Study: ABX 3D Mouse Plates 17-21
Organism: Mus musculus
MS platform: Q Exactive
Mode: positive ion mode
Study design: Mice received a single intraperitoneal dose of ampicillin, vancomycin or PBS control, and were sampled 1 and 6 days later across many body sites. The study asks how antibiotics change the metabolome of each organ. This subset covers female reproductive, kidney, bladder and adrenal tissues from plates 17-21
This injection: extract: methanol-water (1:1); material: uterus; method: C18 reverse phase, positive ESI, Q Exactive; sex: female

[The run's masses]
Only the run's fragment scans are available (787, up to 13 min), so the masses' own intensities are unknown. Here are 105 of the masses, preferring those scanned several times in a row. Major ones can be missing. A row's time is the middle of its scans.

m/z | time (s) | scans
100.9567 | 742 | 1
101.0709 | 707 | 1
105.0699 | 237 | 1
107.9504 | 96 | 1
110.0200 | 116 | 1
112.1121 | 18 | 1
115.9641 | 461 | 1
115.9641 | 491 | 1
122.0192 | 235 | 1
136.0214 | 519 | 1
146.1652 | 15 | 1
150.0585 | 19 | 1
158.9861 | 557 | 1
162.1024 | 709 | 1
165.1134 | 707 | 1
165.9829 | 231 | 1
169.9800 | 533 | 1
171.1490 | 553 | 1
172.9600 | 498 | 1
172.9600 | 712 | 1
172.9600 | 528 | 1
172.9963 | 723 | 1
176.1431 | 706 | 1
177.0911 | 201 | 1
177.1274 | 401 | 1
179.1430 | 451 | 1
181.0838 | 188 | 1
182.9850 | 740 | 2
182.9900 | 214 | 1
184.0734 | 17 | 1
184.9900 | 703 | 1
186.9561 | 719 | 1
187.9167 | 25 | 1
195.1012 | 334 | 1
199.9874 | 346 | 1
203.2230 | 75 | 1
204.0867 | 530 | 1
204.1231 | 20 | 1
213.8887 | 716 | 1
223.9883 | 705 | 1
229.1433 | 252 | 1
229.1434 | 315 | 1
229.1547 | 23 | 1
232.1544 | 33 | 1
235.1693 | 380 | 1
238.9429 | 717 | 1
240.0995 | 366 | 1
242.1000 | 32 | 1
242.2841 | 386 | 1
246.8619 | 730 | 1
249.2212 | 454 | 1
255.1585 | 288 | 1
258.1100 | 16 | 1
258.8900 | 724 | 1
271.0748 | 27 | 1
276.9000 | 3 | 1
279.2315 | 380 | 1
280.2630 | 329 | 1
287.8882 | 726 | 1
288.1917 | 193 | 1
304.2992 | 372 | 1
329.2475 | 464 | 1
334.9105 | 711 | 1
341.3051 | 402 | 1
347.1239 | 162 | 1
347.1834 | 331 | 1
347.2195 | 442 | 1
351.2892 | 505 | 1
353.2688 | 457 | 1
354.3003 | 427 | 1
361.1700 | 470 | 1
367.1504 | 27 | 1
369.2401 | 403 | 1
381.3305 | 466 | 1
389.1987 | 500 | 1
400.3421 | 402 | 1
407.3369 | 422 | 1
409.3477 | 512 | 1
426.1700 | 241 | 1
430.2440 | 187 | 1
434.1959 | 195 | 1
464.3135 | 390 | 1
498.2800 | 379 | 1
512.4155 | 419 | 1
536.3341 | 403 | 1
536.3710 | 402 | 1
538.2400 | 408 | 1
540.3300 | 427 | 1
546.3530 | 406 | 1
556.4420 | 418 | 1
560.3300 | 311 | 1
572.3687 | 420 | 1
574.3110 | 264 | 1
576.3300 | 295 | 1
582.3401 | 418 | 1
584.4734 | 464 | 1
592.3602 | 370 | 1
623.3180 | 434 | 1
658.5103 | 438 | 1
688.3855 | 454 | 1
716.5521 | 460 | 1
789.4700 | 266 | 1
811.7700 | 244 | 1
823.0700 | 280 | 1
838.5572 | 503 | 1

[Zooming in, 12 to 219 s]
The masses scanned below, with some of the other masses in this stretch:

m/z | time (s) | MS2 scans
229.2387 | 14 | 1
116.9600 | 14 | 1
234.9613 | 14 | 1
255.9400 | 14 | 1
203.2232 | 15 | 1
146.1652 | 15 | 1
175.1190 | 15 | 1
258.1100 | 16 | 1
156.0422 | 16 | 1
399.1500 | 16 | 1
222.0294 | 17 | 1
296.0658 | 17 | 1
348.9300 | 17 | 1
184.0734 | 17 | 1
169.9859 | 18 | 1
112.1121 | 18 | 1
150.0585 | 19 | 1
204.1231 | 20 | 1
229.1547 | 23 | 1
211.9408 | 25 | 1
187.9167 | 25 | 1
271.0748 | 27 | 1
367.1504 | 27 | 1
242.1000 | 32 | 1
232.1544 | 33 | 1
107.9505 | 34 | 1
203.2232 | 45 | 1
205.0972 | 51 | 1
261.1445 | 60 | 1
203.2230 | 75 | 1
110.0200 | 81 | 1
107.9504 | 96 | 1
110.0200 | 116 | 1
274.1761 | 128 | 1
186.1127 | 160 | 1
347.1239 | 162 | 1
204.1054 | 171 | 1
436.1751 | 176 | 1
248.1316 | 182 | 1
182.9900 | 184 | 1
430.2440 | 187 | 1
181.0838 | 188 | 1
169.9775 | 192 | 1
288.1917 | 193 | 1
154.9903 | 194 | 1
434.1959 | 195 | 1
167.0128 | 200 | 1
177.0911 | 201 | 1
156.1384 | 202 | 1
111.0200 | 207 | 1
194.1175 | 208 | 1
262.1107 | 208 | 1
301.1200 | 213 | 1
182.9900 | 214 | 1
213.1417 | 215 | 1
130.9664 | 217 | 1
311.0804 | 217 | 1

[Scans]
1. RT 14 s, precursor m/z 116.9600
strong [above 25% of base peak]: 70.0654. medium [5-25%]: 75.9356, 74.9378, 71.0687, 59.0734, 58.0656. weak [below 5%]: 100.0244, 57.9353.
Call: No confident match or formula.

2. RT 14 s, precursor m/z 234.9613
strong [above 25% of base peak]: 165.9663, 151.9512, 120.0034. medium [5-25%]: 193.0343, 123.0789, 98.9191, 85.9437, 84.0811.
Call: Reads as inorganic or metal-containing ion. A better scan would help confirm this. Estimated probability 0.76.

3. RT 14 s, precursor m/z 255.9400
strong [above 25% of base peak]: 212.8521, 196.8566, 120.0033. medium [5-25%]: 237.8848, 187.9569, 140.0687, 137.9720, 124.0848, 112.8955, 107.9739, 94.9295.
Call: Reads as inorganic or metal-containing ion. Estimated probability 0.80.

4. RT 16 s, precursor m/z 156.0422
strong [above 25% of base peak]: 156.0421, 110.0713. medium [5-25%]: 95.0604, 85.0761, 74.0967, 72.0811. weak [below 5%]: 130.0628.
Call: Reads as inorganic or metal-containing ion. A better scan would help confirm this. Estimated probability 0.78.

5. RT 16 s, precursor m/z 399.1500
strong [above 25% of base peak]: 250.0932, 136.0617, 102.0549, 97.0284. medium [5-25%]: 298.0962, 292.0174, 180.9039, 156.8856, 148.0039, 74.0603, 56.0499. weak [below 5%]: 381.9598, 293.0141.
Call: By mass alone: 136.0617 C5H6N5+, 102.0549 C4H8NO2+, 97.0284 C5H5O2+, 74.0603 C3H8NO+, 56.0499 C3H6N+. Often a marker: 136.0617 (protonated adenine); isomers are possible.

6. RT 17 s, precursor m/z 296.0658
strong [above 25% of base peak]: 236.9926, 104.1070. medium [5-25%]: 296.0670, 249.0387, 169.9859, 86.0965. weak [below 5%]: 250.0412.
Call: Likely Glycero-3-phosphocholine, C[N+](C)(C)CCOP(=O)([O-])OCC(O)CO (C8H20NO6P, [M+K]+). Estimated probability 0.82. Likely class: Glycerophospholipids.
Structure candidates for C8H20NO6P [M+K]+, most likely first:
Glycero-3-phosphocholine, C[N+](C)(C)CCOP(=O)([O-])OCC(O)CO (0.82)
something else (0.18)
Assigned peaks:
296.0670 = C8H20KNO6P+ precursor
236.9926 = C5H11KO6P+ from *CCOP(=O)([O-])OCC(O)CO
104.1070 = C5H14NO+ choline
86.0965 = C5H12N+

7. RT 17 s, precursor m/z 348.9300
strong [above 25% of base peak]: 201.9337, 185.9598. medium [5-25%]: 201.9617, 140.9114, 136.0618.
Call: Reads as inorganic or metal-containing ion. Estimated probability 0.80.

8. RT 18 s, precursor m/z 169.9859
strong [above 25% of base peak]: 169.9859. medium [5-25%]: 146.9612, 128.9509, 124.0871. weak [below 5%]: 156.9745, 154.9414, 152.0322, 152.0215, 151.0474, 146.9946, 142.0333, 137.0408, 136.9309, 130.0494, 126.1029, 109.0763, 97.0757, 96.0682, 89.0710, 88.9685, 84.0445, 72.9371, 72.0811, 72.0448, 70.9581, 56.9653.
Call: Reads as inorganic or metal-containing ion. A better scan would help confirm this. Estimated probability 0.78.

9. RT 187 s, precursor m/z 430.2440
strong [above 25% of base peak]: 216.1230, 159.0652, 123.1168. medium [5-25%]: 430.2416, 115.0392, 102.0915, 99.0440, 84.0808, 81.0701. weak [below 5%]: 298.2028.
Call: Likely COC(=O)CCC(=O)OCCN1C(C)(C)CC(OC(=O)CCC(=O)OC)CC1(C)C (C21H35NO8, [M+H]+). Estimated probability 0.77. Likely class: Carboxylic acids and derivatives.
Structure candidates for C21H35NO8 [M+H]+, most likely first:
COC(=O)CCC(=O)OCCN1C(C)(C)CC(OC(=O)CCC(=O)OC)CC1(C)C (0.77)
something else (0.23)
Assigned peaks:
430.2416 = C21H36NO8+ precursor
216.1230 = C10H18NO4+
159.0652 = C7H11O4+ from *CCOC(=O)CCC(=O)OC
123.1168 = C9H15+
115.0392 = C5H7O3+ from *C(=O)CCC(=O)OC
102.0915 = C5H12NO+
99.0440 = C5H7O2+
84.0808 = C5H10N+ tetrahydropyridinium (piperidine type)
81.0701 = C6H9+

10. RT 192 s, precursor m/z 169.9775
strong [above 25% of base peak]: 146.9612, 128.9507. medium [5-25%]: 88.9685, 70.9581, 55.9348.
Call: Reads as inorganic or metal-containing ion. Estimated probability 0.80.

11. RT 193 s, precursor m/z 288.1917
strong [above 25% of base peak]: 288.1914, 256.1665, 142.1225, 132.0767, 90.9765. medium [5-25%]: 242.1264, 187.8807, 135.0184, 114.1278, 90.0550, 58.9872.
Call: Tentative formulas, best first: C13H26N3O4+ 0.57. Top candidate: [M+H]+ of C13H25N3O4. Assuming C13H26N3O4+: peaks explained: 256.1665 C12H22N3O3+, 142.1225 C8H16NO+, 132.0767 C4H10N3O2+, 114.1278 C7H16N+, 90.0550 C3H8NO2+. Neutral losses: CH4O to 256.1665.

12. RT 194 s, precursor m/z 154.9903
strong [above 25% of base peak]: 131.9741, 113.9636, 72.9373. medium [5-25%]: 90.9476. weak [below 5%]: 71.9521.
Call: Reads as inorganic or metal-containing ion. Estimated probability 0.80.

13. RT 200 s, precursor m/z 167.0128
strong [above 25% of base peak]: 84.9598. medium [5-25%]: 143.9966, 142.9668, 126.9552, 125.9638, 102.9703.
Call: Reads as inorganic or metal-containing ion. Estimated probability 0.80.

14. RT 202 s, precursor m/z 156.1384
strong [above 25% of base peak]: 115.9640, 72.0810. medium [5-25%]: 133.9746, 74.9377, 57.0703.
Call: C9H18NO+; most likely C9H17NO as [M+H]+. No structure assigned. Estimated probability 0.85.
Assigned peaks:
72.0810 = C4H10N+
57.0703 = C4H9+

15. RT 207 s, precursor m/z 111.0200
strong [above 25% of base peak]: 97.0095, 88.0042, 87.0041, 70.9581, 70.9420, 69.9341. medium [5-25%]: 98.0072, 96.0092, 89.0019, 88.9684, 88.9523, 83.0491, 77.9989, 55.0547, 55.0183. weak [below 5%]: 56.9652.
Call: By mass alone: 55.0183 C3H3O+.

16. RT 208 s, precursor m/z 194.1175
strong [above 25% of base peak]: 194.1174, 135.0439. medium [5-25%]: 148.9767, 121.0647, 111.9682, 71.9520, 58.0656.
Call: C11H16NO2+; most likely C11H16NO2 as [M]+. No structure assigned. Estimated probability 0.77.
Structure candidates for C11H16NO2 [M]+, most likely first:
(4-carboxyphenyl)methyl-trimethylazanium, C[N+](C)(C)Cc1ccc(C(=O)O)cc1 (0.48)
(3-carboxyphenyl)methyl-trimethylazanium, C[N+](C)(C)Cc1cccc(C(=O)O)c1 (0.03)
something else (0.49)
Assigned peaks:
194.1174 = C11H16NO2+ precursor
135.0439 = C8H7O2+
121.0647 = C8H9O+
58.0656 = C3H8N+

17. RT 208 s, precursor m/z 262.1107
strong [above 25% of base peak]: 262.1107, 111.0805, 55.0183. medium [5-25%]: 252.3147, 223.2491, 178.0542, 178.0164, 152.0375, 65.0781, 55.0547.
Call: Tentative formulas, best first: C11H20NO4S+ 0.53. Assuming C11H20NO4S+: fragment formulas: 178.0542 C6H12NO3S+, 178.0164 C5H8NO4S+, 152.0375 C4H10NO3S+, 111.0805 C7H11O+, 55.0547 C4H7+, 55.0183 C3H3O+.

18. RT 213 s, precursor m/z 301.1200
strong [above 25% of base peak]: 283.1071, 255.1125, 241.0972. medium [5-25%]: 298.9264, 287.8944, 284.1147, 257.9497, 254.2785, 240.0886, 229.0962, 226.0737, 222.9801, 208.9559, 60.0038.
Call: C16H17N2O4+; most likely C16H16N2O4 as [M+H]+. No structure assigned. Estimated probability 0.89.
Structure candidates for C16H16N2O4 [M+H]+, most likely first:
C=CC1=C(C)C(=CC2=NC(=O)C(CCC(=O)O)=C2C)NC1=O (0.16)
something else (0.84)
Assigned peaks:
283.1071 = C16H15N2O3+
255.1125 = C15H15N2O2+
241.0972 = C14H13N2O2+
240.0886 = C14H12N2O2+•
229.0962 = C13H13N2O2+
226.0737 = C13H10N2O2+•

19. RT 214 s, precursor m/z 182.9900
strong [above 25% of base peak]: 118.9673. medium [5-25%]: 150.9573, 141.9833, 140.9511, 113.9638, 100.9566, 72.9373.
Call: Reads as inorganic or metal-containing ion. Estimated probability 0.80.

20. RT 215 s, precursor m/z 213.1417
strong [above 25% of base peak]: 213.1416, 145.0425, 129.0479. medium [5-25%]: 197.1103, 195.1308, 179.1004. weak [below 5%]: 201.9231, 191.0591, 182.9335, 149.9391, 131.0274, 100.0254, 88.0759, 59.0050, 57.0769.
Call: Neutral losses: H2O to 195.1308.

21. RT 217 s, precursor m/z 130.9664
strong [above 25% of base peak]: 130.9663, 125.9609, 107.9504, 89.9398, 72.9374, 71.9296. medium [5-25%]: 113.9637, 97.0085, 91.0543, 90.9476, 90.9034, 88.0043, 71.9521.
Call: Reads as inorganic or metal-containing ion. Estimated probability 0.80.

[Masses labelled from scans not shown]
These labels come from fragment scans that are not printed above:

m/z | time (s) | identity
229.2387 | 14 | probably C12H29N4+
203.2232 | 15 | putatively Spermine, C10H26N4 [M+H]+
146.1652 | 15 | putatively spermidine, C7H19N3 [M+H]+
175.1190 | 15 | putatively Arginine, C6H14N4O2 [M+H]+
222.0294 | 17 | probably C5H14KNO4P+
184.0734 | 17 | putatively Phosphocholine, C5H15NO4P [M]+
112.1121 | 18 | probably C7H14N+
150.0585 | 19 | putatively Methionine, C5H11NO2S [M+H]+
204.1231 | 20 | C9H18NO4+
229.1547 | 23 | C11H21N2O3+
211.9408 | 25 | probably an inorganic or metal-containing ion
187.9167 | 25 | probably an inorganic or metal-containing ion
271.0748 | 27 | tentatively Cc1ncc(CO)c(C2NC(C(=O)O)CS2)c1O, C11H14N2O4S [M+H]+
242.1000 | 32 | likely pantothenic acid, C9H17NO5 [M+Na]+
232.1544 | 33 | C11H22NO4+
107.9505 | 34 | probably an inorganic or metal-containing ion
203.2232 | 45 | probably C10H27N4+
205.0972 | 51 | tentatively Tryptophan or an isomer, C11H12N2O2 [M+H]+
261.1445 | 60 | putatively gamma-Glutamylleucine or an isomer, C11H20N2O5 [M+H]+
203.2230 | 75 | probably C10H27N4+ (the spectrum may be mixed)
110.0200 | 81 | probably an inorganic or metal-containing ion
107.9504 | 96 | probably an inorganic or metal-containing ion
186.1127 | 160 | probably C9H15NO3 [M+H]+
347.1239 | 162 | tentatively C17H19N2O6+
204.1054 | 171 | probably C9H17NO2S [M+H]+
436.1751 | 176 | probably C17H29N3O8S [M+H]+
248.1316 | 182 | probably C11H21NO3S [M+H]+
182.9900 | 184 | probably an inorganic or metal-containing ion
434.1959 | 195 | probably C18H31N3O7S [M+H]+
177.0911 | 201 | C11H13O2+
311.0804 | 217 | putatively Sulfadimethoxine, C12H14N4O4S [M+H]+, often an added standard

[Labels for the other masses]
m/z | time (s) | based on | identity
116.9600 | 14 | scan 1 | not assigned
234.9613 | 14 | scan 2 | probably an inorganic or metal-containing ion
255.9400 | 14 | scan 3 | probably an inorganic or metal-containing ion
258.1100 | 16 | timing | probably [M+H]+ of the molecule that gives 296.0658 (likely Glycero-3-phosphocholine)
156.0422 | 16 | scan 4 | probably an inorganic or metal-containing ion
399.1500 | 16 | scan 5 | not assigned
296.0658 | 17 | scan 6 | likely Glycero-3-phosphocholine, C8H20NO6P [M+K]+
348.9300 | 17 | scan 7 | probably an inorganic or metal-containing ion
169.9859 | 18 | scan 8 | probably an inorganic or metal-containing ion
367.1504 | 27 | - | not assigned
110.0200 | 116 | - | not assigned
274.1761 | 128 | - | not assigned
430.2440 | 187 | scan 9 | likely COC(=O)CCC(=O)OCCN1C(C)(C)CC(OC(=O)CCC(=O)OC)CC1(C)C, C21H35NO8 [M+H]+, usually a lab contaminant
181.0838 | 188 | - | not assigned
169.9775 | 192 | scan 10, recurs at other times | probably an inorganic or metal-containing ion (perhaps background, or a peak's tail)
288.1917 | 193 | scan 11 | not assigned
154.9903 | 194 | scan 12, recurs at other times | probably an inorganic or metal-containing ion (perhaps background, or a peak's tail)
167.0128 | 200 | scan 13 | probably an inorganic or metal-containing ion
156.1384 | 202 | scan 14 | probably C9H17NO [M+H]+
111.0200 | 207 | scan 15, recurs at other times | not assigned (perhaps background, or a peak's tail)
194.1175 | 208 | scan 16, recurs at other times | probably C11H16NO2 [M]+ (perhaps background, or a peak's tail)
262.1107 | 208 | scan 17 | not assigned
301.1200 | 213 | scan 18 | probably C16H16N2O4 [M+H]+
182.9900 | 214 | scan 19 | probably an inorganic or metal-containing ion
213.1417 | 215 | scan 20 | not assigned
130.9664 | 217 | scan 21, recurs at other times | probably an inorganic or metal-containing ion (perhaps background, or a peak's tail)

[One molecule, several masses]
- At 17 s, 2 masses probably come from one molecule, likely Glycero-3-phosphocholine (C8H20NO6P): 296.0658 [M+K]+ and 258.1100 [M+H]+.